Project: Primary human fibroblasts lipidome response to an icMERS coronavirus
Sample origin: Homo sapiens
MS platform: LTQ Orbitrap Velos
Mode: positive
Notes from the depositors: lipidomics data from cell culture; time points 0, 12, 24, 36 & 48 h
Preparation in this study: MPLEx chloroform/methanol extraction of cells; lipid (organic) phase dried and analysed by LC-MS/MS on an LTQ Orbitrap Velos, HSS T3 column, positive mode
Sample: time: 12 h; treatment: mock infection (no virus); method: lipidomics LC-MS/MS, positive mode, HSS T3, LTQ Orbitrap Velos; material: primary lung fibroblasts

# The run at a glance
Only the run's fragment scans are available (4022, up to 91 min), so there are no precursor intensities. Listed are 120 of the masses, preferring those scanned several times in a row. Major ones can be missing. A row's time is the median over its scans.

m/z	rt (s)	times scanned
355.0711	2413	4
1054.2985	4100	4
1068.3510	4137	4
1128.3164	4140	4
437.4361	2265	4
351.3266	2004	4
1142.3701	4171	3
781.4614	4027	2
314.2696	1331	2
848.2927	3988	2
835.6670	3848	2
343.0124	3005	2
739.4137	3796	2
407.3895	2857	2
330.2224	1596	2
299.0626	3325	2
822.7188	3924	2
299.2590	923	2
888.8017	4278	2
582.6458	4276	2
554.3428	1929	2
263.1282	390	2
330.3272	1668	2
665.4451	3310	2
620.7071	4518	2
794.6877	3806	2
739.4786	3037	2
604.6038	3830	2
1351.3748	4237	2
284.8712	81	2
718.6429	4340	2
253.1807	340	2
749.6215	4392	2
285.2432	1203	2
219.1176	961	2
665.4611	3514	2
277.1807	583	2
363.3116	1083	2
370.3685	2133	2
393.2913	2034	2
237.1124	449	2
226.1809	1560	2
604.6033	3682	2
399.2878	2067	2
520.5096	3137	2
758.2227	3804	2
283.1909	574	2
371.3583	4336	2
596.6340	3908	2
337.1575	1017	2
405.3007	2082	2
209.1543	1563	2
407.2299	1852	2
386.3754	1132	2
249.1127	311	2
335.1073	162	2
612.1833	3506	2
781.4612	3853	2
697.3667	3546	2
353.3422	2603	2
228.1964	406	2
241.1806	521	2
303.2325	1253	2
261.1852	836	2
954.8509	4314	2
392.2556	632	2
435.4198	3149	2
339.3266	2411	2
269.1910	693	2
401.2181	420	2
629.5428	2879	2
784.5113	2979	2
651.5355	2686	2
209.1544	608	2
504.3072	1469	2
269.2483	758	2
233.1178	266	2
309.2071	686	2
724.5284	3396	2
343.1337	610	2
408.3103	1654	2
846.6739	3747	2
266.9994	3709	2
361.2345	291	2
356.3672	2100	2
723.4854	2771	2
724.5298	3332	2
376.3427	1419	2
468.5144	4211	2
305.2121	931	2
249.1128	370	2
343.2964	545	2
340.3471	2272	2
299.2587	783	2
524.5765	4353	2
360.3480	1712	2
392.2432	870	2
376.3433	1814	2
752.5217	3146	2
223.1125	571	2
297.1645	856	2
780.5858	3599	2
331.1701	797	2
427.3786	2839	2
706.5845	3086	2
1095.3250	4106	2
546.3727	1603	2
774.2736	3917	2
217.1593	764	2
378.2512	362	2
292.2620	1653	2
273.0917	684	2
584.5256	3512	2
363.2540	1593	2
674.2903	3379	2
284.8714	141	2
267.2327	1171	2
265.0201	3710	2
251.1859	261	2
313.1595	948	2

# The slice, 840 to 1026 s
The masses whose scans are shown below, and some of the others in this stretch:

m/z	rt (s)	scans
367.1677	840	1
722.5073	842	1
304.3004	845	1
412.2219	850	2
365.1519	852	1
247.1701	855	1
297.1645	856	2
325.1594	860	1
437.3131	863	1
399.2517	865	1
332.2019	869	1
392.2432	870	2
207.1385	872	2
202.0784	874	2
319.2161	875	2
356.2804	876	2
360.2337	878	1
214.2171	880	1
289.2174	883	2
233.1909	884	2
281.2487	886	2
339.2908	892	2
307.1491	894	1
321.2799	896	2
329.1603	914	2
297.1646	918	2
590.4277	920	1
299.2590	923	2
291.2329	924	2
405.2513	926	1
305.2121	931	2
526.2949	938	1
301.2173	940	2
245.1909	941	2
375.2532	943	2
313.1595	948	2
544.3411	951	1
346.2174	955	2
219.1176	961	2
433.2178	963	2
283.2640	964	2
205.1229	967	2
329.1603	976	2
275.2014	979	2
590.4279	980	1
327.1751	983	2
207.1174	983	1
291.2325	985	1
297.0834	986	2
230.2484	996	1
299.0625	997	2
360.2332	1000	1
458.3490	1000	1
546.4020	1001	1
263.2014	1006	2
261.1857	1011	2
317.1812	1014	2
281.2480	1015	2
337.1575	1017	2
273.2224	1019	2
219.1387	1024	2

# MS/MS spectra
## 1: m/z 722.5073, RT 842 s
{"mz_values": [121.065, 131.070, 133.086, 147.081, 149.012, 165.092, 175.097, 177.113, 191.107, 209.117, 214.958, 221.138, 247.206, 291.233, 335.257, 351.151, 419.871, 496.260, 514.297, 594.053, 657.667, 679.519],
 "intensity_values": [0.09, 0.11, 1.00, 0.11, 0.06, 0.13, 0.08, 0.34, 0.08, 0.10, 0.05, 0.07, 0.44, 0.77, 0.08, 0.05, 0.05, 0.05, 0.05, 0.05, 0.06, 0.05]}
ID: [M+NH4]+ of C37H68O12; a weak lead is CCCCCCCCCc1ccc(OCCOCCOCCOCCOCCOCCOCCOCCOCCOCCOCCO)cc1 or something close to it. Confidence 0.52.
Chance of each structure for C37H68O12 [M+NH4]+: 0.39 CCCCCCCCCc1ccc(OCCOCCOCCOCCOCCOCCOCCOCCOCCOCCOCCO)cc1; 0.05 CCCCCCC(C)(C)c1ccc(OCCOCCOCCOCCOCCOCCOCCOCCOCCOCCOCCO)cc1; 0.05 CCC(C)CCC(CC)c1ccc(OCCOCCOCCOCCOCCOCCOCCOCCOCCOCCOCCO)cc1; 0.04 CCCCCC(C)(CC)c1ccc(OCCOCCOCCOCCOCCOCCOCCOCCOCCOCCOCCO)cc1; 0.47 other
Peak formulas, by exact mass: m/z 121.065 C8H9O+; m/z 131.070 C6H11O3+; m/z 133.086 C6H13O3+; m/z 147.081 C10H11O+; m/z 165.092 C10H13O2+; m/z 175.097 C8H15O4+; m/z 177.113 C8H17O4+; m/z 191.107 C12H15O2+; m/z 209.117 C12H17O3+; m/z 221.138 C10H21O5+; m/z 247.206 C17H27O+; m/z 291.233 C19H31O2+; m/z 335.257 C21H35O3+

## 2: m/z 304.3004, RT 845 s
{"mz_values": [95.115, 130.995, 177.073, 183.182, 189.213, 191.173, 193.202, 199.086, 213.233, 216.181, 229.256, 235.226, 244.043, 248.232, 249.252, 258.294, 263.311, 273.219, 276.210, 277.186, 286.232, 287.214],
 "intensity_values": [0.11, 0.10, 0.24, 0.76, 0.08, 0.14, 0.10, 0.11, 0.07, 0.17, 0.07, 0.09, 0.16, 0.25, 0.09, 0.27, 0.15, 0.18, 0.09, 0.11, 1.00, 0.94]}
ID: Tentative composition C21H38N+. Much of the strong signal is not assigned to this ion.

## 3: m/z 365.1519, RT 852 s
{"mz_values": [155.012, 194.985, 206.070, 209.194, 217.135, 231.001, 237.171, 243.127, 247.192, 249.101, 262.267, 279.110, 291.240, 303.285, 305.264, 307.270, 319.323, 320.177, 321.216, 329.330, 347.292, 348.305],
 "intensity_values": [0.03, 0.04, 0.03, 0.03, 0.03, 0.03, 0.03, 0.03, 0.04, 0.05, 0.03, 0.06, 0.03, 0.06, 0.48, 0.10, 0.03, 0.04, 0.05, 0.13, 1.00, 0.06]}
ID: Tentative composition C24H22NaO2+. Another ion of the same compound would help confirm this. Much of the strong signal is not assigned to this ion.

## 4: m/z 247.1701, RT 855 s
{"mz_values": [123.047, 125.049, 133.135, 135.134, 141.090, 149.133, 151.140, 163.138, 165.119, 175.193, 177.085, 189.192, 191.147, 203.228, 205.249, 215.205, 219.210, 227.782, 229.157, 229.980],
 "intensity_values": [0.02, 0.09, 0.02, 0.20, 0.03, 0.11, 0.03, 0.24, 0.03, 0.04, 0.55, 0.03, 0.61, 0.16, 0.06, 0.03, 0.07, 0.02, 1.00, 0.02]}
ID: Ion formula C16H23O2+; adduct and structure open. A better scan would help confirm this. Much of the strong signal is not assigned to this ion.

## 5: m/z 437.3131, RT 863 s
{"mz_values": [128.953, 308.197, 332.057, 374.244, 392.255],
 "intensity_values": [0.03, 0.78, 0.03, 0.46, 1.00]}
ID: Tentative composition C23H41N4O4+. Confidence 0.54.
Peak formulas, by exact mass: m/z 308.197 C16H26N3O3+ (loss of C7H15NO); m/z 374.244 C21H32N3O3+; m/z 392.255 C21H34N3O4+ (loss of C2H7N)

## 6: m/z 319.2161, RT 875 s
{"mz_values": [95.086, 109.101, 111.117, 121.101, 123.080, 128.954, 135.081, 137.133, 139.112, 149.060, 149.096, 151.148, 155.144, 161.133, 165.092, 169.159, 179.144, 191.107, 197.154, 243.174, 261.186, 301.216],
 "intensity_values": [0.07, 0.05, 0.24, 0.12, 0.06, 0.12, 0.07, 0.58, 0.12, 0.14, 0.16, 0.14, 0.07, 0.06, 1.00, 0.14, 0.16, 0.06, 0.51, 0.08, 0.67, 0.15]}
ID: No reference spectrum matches. No confident formula. By mass alone: 169.159 C11H21O+, 161.133 C12H17+, 155.144 C10H19O+, 151.148 C11H19+, 139.112 C9H15O+, 137.133 C10H17+, 121.101 C9H13+, 111.117 C8H15+, 109.101 C8H13+, 95.086 C7H11+.

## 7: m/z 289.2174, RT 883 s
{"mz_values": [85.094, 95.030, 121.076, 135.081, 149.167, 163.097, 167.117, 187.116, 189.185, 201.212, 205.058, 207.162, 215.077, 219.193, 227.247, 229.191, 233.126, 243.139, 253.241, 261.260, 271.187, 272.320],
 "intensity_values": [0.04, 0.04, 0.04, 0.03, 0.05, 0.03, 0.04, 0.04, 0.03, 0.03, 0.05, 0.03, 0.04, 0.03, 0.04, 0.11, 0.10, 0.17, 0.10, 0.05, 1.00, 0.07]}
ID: Ion formula C19H29O2+; adduct and structure open. A better scan would help confirm this. Much of the strong signal is not assigned to this ion.

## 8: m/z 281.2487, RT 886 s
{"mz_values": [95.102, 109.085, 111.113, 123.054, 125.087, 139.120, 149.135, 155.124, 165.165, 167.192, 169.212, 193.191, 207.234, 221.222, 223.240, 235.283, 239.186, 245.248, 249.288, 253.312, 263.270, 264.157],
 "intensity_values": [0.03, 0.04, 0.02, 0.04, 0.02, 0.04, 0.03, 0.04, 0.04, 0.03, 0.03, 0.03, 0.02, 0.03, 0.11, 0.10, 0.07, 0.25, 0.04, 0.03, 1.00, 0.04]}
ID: Ion formula C18H33O2+; adduct and structure open. A better scan would help confirm this. Much of the strong signal is not assigned to this ion.

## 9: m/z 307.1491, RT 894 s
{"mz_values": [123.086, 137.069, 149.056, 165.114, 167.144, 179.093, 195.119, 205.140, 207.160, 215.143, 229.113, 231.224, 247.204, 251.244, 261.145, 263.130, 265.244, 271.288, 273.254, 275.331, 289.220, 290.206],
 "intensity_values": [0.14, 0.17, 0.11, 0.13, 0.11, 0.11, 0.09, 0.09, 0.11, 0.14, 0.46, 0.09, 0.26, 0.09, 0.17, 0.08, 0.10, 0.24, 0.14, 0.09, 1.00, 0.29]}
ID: Tentative composition C24H19+. A better scan would help confirm this. Much of the strong signal is not assigned to this ion.

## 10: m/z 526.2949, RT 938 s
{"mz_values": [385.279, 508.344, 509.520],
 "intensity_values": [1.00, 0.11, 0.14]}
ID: Tentative composition C27H45NO7P+. A better scan would help confirm this.

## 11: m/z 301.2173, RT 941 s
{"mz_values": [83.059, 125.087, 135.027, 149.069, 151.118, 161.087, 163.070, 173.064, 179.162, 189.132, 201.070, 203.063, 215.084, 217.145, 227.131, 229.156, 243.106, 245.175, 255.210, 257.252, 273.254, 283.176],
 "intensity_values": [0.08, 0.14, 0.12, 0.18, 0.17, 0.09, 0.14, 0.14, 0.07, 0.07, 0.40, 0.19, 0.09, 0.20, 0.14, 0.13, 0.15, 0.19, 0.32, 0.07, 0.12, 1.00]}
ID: Ion formula C20H29O2+; adduct and structure open. A better scan would help confirm this. Much of the strong signal is not assigned to this ion.

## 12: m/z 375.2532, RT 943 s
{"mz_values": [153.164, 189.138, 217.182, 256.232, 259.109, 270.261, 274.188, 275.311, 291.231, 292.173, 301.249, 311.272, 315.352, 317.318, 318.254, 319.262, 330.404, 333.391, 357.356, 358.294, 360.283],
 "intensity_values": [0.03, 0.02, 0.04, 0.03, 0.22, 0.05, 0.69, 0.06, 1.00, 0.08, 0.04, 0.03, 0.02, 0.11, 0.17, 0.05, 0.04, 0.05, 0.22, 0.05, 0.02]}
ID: Tentative composition C23H35O4+. Much of the strong signal is not assigned to this ion.

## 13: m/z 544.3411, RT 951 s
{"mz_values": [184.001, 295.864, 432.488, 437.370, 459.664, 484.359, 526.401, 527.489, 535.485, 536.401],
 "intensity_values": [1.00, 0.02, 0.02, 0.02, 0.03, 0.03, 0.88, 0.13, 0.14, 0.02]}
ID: Tentative composition C28H51NO7P+. Much of the strong signal is not assigned to this ion.

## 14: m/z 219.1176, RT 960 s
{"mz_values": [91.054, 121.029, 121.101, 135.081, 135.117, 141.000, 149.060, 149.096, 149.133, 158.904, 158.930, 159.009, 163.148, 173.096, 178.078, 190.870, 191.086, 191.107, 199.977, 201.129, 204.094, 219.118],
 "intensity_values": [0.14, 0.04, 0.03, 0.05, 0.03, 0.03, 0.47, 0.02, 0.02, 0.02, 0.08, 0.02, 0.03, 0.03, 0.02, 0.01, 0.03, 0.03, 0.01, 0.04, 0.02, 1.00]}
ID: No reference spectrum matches. No confident formula.

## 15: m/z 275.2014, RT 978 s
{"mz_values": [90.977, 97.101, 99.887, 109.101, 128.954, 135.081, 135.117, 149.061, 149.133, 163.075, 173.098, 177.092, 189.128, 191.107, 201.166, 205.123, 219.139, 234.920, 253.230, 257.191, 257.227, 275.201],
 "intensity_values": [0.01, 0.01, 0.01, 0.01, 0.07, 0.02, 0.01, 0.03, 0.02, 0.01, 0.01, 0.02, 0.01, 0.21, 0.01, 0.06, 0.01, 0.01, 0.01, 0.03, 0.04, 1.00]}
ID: Ion C18H27O2+, likely [M+H]+ of C18H26O2; structure open. Confidence 0.84.
Peak formulas, by exact mass: m/z 97.101 C7H13+ (loss of C11H14O2); m/z 109.101 C8H13+ (loss of C10H14O2); m/z 135.081 C9H11O+ (loss of C9H16O); m/z 135.117 C10H15+ (loss of C8H12O2); m/z 149.061 C9H9O2+ (loss of C9H18); m/z 149.133 C11H17+ (loss of C7H10O2); m/z 189.128 C13H17O+ (loss of C5H10O); m/z 191.107 C12H15O2+ (loss of C6H12); m/z 205.123 C13H17O2+ (loss of C5H10); m/z 257.191 C18H25O+ (loss of H2O); m/z 275.201 C18H27O2+ precursor

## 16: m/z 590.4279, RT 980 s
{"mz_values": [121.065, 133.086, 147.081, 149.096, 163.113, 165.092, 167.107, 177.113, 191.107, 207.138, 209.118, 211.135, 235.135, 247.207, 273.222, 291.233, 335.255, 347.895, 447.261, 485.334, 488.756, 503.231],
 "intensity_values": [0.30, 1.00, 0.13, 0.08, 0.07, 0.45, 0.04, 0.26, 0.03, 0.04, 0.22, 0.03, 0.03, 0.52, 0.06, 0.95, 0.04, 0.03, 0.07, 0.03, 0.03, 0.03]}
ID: Ion C31H60NO9+, likely [M+NH4]+ of C31H56O9; structure open. Confidence 0.98.
Chance of each structure for C31H56O9 [M+NH4]+: 0.48 CCCCCCCCCc1ccc(OCCOCCOCCOCCOCCOCCOCCOCCO)cc1; 0.04 CCC(C)CCC(CC)c1ccc(OCCOCCOCCOCCOCCOCCOCCOCCO)cc1; 0.04 CCCCCCC(C)(C)c1ccc(OCCOCCOCCOCCOCCOCCOCCOCCO)cc1; 0.03 CCCCC(CCCC)c1ccc(OCCOCCOCCOCCOCCOCCOCCOCCO)cc1; 0.41 other
Peak formulas, by exact mass: m/z 121.065 C8H9O+; m/z 147.081 C10H11O+; m/z 149.096 C10H13O+; m/z 163.113 C11H15O+; m/z 165.092 C10H13O2+; m/z 167.107 C10H15O2+; m/z 209.118 C12H17O3+; m/z 247.207 C17H27O+; m/z 273.222 C19H29O+; m/z 291.233 C19H31O2+; m/z 447.261 C22H39O9+ (loss of C9H21N)

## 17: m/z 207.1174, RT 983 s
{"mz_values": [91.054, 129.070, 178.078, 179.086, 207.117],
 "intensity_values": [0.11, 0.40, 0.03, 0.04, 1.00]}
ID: Ion formula C16H15+; adduct and structure open. Confidence 1.00.
Peak formulas, by exact mass: m/z 91.054 C7H7+ (loss of C9H8); m/z 129.070 C10H9+ (loss of C6H6); m/z 179.086 C14H11+ (loss of C2H4); m/z 207.117 C16H15+ precursor

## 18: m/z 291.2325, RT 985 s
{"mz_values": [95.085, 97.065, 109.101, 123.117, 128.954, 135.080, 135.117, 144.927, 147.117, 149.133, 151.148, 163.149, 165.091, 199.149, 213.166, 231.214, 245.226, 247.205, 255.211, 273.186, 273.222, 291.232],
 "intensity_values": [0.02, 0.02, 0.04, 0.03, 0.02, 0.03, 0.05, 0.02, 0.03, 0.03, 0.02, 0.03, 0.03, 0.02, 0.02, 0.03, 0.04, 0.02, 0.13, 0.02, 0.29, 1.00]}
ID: Ion C19H31O2+, likely [M+H]+ of C19H30O2; structure open. Confidence 0.85.
Chance of each structure for C19H30O2 [M+H]+: 0.14 androst-5-en-3beta,17beta-diol, CC12CCC(O)CC1=CCC1C2CCC2(C)C(O)CCC12; 0.86 other
Peak formulas, by exact mass: m/z 95.085 C7H11+ (loss of C12H20O2); m/z 97.065 C6H9O+ (loss of C13H22O); m/z 109.101 C8H13+ (loss of C11H18O2); m/z 123.117 C9H15+ (loss of C10H16O2); m/z 135.080 C9H11O+ (loss of C10H20O); m/z 135.117 C10H15+ (loss of C9H16O2); m/z 147.117 C11H15+ (loss of C8H16O2); m/z 149.133 C11H17+ (loss of C8H14O2); m/z 151.148 C11H19+ (loss of C8H12O2); m/z 163.149 C12H19+ (loss of C7H12O2); m/z 165.091 C10H13O2+ (loss of C9H18); m/z 245.226 C18H29+ (loss of CH2O2); m/z 247.205 C17H27O+ (loss of C2H4O); m/z 255.211 C19H27+ (loss of 2 H2O); m/z 273.222 C19H29O+ (loss of H2O); m/z 291.232 C19H31O2+ precursor

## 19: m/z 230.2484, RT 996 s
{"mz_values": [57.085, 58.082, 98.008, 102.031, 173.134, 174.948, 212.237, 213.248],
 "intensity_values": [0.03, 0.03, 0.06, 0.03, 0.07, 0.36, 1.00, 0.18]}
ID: Ion formula C14H32NO+; adduct and structure open. Confidence 0.98.
Chance of each structure for C14H31NO [M+H]+: 0.20 14-aminotetradecan-1-ol, NCCCCCCCCCCCCCCO; 0.07 12-(dimethylamino)dodecan-2-ol, CC(O)CCCCCCCCCCN(C)C; 0.06 12-(dimethylamino)dodecan-6-ol, CCCCCC(O)CCCCCCN(C)C; 0.67 other
Peak formulas, by exact mass: m/z 212.237 C14H30N+ (loss of H2O)

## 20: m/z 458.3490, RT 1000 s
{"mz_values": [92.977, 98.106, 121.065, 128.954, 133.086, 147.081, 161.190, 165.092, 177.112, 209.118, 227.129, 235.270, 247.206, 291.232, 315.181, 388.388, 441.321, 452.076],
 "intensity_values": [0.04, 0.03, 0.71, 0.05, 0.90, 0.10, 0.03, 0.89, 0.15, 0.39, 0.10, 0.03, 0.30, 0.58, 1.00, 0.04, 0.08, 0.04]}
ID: Ion C25H48NO6+, likely [M+NH4]+ of C25H44O6; structure open. Confidence 1.00.
Chance of each structure for C25H44O6 [M+NH4]+: 0.43 CCCCCCC(C)(C)c1ccc(OCCOCCOCCOCCOCCO)cc1; 0.11 CCCCCCCCCc1ccc(OCCOCCOCCOCCOCCO)cc1; 0.04 CCCCCC(C)(CC)c1ccc(OCCOCCOCCOCCOCCO)cc1; 0.04 CCC(C)CCC(CC)c1ccc(OCCOCCOCCOCCOCCO)cc1; 0.38 other
Peak formulas, by exact mass: m/z 121.065 C8H9O+; m/z 147.081 C10H11O+; m/z 165.092 C10H13O2+; m/z 209.118 C12H17O3+; m/z 227.129 C12H19O4+; m/z 247.206 C17H27O+; m/z 315.181 C16H27O6+ (loss of C9H21N); m/z 441.321 C25H45O6+ (loss of NH3)

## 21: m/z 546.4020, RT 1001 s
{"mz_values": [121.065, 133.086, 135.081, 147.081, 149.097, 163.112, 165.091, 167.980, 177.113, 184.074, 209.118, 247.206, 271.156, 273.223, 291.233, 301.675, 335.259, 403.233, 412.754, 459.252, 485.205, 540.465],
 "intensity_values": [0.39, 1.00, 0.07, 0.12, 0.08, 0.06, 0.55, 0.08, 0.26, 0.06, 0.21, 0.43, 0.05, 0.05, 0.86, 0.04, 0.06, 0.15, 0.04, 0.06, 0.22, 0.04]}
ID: [M+NH4]+ of C29H52O8; a weak lead is CCCCCCCCCc1ccc(OCCOCCOCCOCCOCCOCCOCCO)cc1 or something close to it. Confidence 0.51.
Chance of each structure for C29H52O8 [M+NH4]+: 0.21 CCCCCCCCCc1ccc(OCCOCCOCCOCCOCCOCCOCCO)cc1; 0.17 CCCCCCC(C)(C)c1ccc(OCCOCCOCCOCCOCCOCCOCCO)cc1; 0.62 other
Peak formulas, by exact mass: m/z 121.065 C8H9O+; m/z 135.081 C9H11O+; m/z 147.081 C10H11O+; m/z 149.097 C10H13O+; m/z 163.112 C11H15O+; m/z 165.091 C10H13O2+; m/z 209.118 C12H17O3+; m/z 247.206 C17H27O+; m/z 291.233 C19H31O2+; m/z 403.233 C20H35O8+ (loss of C9H21N)

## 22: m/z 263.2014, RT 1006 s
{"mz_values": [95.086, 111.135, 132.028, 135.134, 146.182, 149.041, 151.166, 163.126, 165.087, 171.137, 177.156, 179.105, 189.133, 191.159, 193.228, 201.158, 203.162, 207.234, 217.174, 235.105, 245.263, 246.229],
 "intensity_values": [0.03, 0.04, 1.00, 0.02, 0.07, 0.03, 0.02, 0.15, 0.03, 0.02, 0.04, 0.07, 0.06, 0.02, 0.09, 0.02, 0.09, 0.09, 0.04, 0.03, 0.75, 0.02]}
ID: Ion formula C17H27O2+; adduct and structure open. A better scan would help confirm this. Much of the strong signal is not assigned to this ion.

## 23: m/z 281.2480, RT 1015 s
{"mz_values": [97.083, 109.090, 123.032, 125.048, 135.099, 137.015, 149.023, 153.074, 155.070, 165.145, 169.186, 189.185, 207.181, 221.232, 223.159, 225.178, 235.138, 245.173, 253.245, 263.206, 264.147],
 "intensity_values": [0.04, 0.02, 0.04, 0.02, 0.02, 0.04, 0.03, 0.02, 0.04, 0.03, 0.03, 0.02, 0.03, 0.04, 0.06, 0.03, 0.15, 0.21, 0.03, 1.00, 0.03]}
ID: Ion formula C18H33O2+; adduct and structure open. A better scan would help confirm this. Much of the strong signal is not assigned to this ion.

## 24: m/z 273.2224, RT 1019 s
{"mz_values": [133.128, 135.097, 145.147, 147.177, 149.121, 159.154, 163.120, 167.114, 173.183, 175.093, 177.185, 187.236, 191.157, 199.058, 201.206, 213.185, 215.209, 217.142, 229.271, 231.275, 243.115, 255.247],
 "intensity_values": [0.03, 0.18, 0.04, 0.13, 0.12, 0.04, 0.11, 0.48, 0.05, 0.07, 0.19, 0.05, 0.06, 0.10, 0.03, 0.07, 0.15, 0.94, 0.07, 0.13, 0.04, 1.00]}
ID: Ion formula C19H29O+; adduct and structure open. A better scan would help confirm this. Much of the strong signal is not assigned to this ion.

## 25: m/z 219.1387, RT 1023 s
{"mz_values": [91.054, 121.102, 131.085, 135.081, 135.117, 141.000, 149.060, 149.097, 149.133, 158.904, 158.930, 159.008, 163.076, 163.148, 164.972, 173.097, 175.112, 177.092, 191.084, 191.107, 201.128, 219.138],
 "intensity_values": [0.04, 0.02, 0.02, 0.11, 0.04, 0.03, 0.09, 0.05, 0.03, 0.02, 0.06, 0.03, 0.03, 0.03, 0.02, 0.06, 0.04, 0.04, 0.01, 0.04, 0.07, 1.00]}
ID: Ion formula C14H19O2+; adduct and structure open. Confidence 1.00.
Peak formulas, by exact mass: m/z 91.054 C7H7+ (loss of C7H12O2); m/z 121.102 C9H13+ (loss of C5H6O2); m/z 131.085 C10H11+ (loss of C4H8O2); m/z 135.081 C9H11O+ (loss of C5H8O); m/z 135.117 C10H15+ (loss of C4H4O2); m/z 149.060 C9H9O2+ (loss of C5H10); m/z 149.097 C10H13O+ (loss of C4H6O); m/z 149.133 C11H17+ (loss of C3H2O2); m/z 163.076 C10H11O2+ (loss of C4H8); m/z 163.148 C12H19+ (loss of C2O2); m/z 173.097 C12H13O+ (loss of C2H6O); m/z 175.112 C12H15O+ (loss of C2H4O); m/z 177.092 C11H13O2+ (loss of C3H6); m/z 191.107 C12H15O2+ (loss of C2H4); m/z 201.128 C14H17O+ (loss of H2O); m/z 219.138 C14H19O2+ precursor

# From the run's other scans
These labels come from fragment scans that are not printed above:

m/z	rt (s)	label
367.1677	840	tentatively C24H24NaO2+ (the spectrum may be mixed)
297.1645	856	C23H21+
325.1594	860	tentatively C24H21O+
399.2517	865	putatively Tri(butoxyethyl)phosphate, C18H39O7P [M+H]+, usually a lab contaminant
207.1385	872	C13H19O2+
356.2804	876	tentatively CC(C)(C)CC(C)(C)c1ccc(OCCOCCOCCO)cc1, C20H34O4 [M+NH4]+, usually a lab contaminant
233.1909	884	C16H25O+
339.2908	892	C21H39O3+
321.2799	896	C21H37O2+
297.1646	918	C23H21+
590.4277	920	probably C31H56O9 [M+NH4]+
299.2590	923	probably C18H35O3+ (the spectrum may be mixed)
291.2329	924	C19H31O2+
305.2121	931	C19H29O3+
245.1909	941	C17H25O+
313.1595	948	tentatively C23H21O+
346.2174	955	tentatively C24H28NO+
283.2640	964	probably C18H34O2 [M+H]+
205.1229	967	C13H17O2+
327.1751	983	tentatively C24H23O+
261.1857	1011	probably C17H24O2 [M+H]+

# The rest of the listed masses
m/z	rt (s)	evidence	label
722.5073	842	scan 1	tentatively CCCCCCCCCc1ccc(OCCOCCOCCOCCOCCOCCOCCOCCOCCOCCOCCO)cc1 or an isomer, C37H68O12 [M+NH4]+, usually a lab contaminant
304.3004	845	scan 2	tentatively C21H38N+ (the spectrum may be mixed)
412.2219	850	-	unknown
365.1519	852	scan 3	tentatively C24H22NaO2+ (the spectrum may be mixed)
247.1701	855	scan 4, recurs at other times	probably C16H23O2+ (the spectrum may be mixed) (perhaps background, or a peak's tail)
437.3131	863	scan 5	tentatively C23H41N4O4+
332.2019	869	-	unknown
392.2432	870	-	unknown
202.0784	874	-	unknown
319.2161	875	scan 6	unknown
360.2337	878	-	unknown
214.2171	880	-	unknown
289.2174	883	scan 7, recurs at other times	probably C19H29O2+ (the spectrum may be mixed) (perhaps background, or a peak's tail)
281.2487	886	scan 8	probably C18H33O2+ (the spectrum may be mixed)
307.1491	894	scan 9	tentatively C24H19+ (the spectrum may be mixed)
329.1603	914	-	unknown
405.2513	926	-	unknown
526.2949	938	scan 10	tentatively C27H45NO7P+
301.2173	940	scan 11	probably C20H29O2+ (the spectrum may be mixed)
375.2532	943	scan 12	tentatively C23H35O4+ (the spectrum may be mixed)
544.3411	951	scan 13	tentatively C28H51NO7P+ (the spectrum may be mixed)
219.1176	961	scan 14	unknown
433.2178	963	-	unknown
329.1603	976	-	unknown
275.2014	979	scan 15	probably C18H26O2 [M+H]+
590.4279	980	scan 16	probably C31H56O9 [M+NH4]+
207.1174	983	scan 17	C16H15+
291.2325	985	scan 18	probably C19H30O2 [M+H]+
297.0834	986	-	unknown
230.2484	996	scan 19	C14H32NO+
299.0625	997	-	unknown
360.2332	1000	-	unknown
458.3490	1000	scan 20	probably C25H44O6 [M+NH4]+
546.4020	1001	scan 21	tentatively CCCCCCCCCc1ccc(OCCOCCOCCOCCOCCOCCOCCO)cc1 or an isomer, C29H52O8 [M+NH4]+, usually a lab contaminant
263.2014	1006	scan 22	probably C17H27O2+ (the spectrum may be mixed)
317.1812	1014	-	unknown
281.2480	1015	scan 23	probably C18H33O2+ (the spectrum may be mixed)
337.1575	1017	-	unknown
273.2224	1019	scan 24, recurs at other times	probably C19H29O+ (the spectrum may be mixed) (perhaps background, or a peak's tail)
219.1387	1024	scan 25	C14H19O2+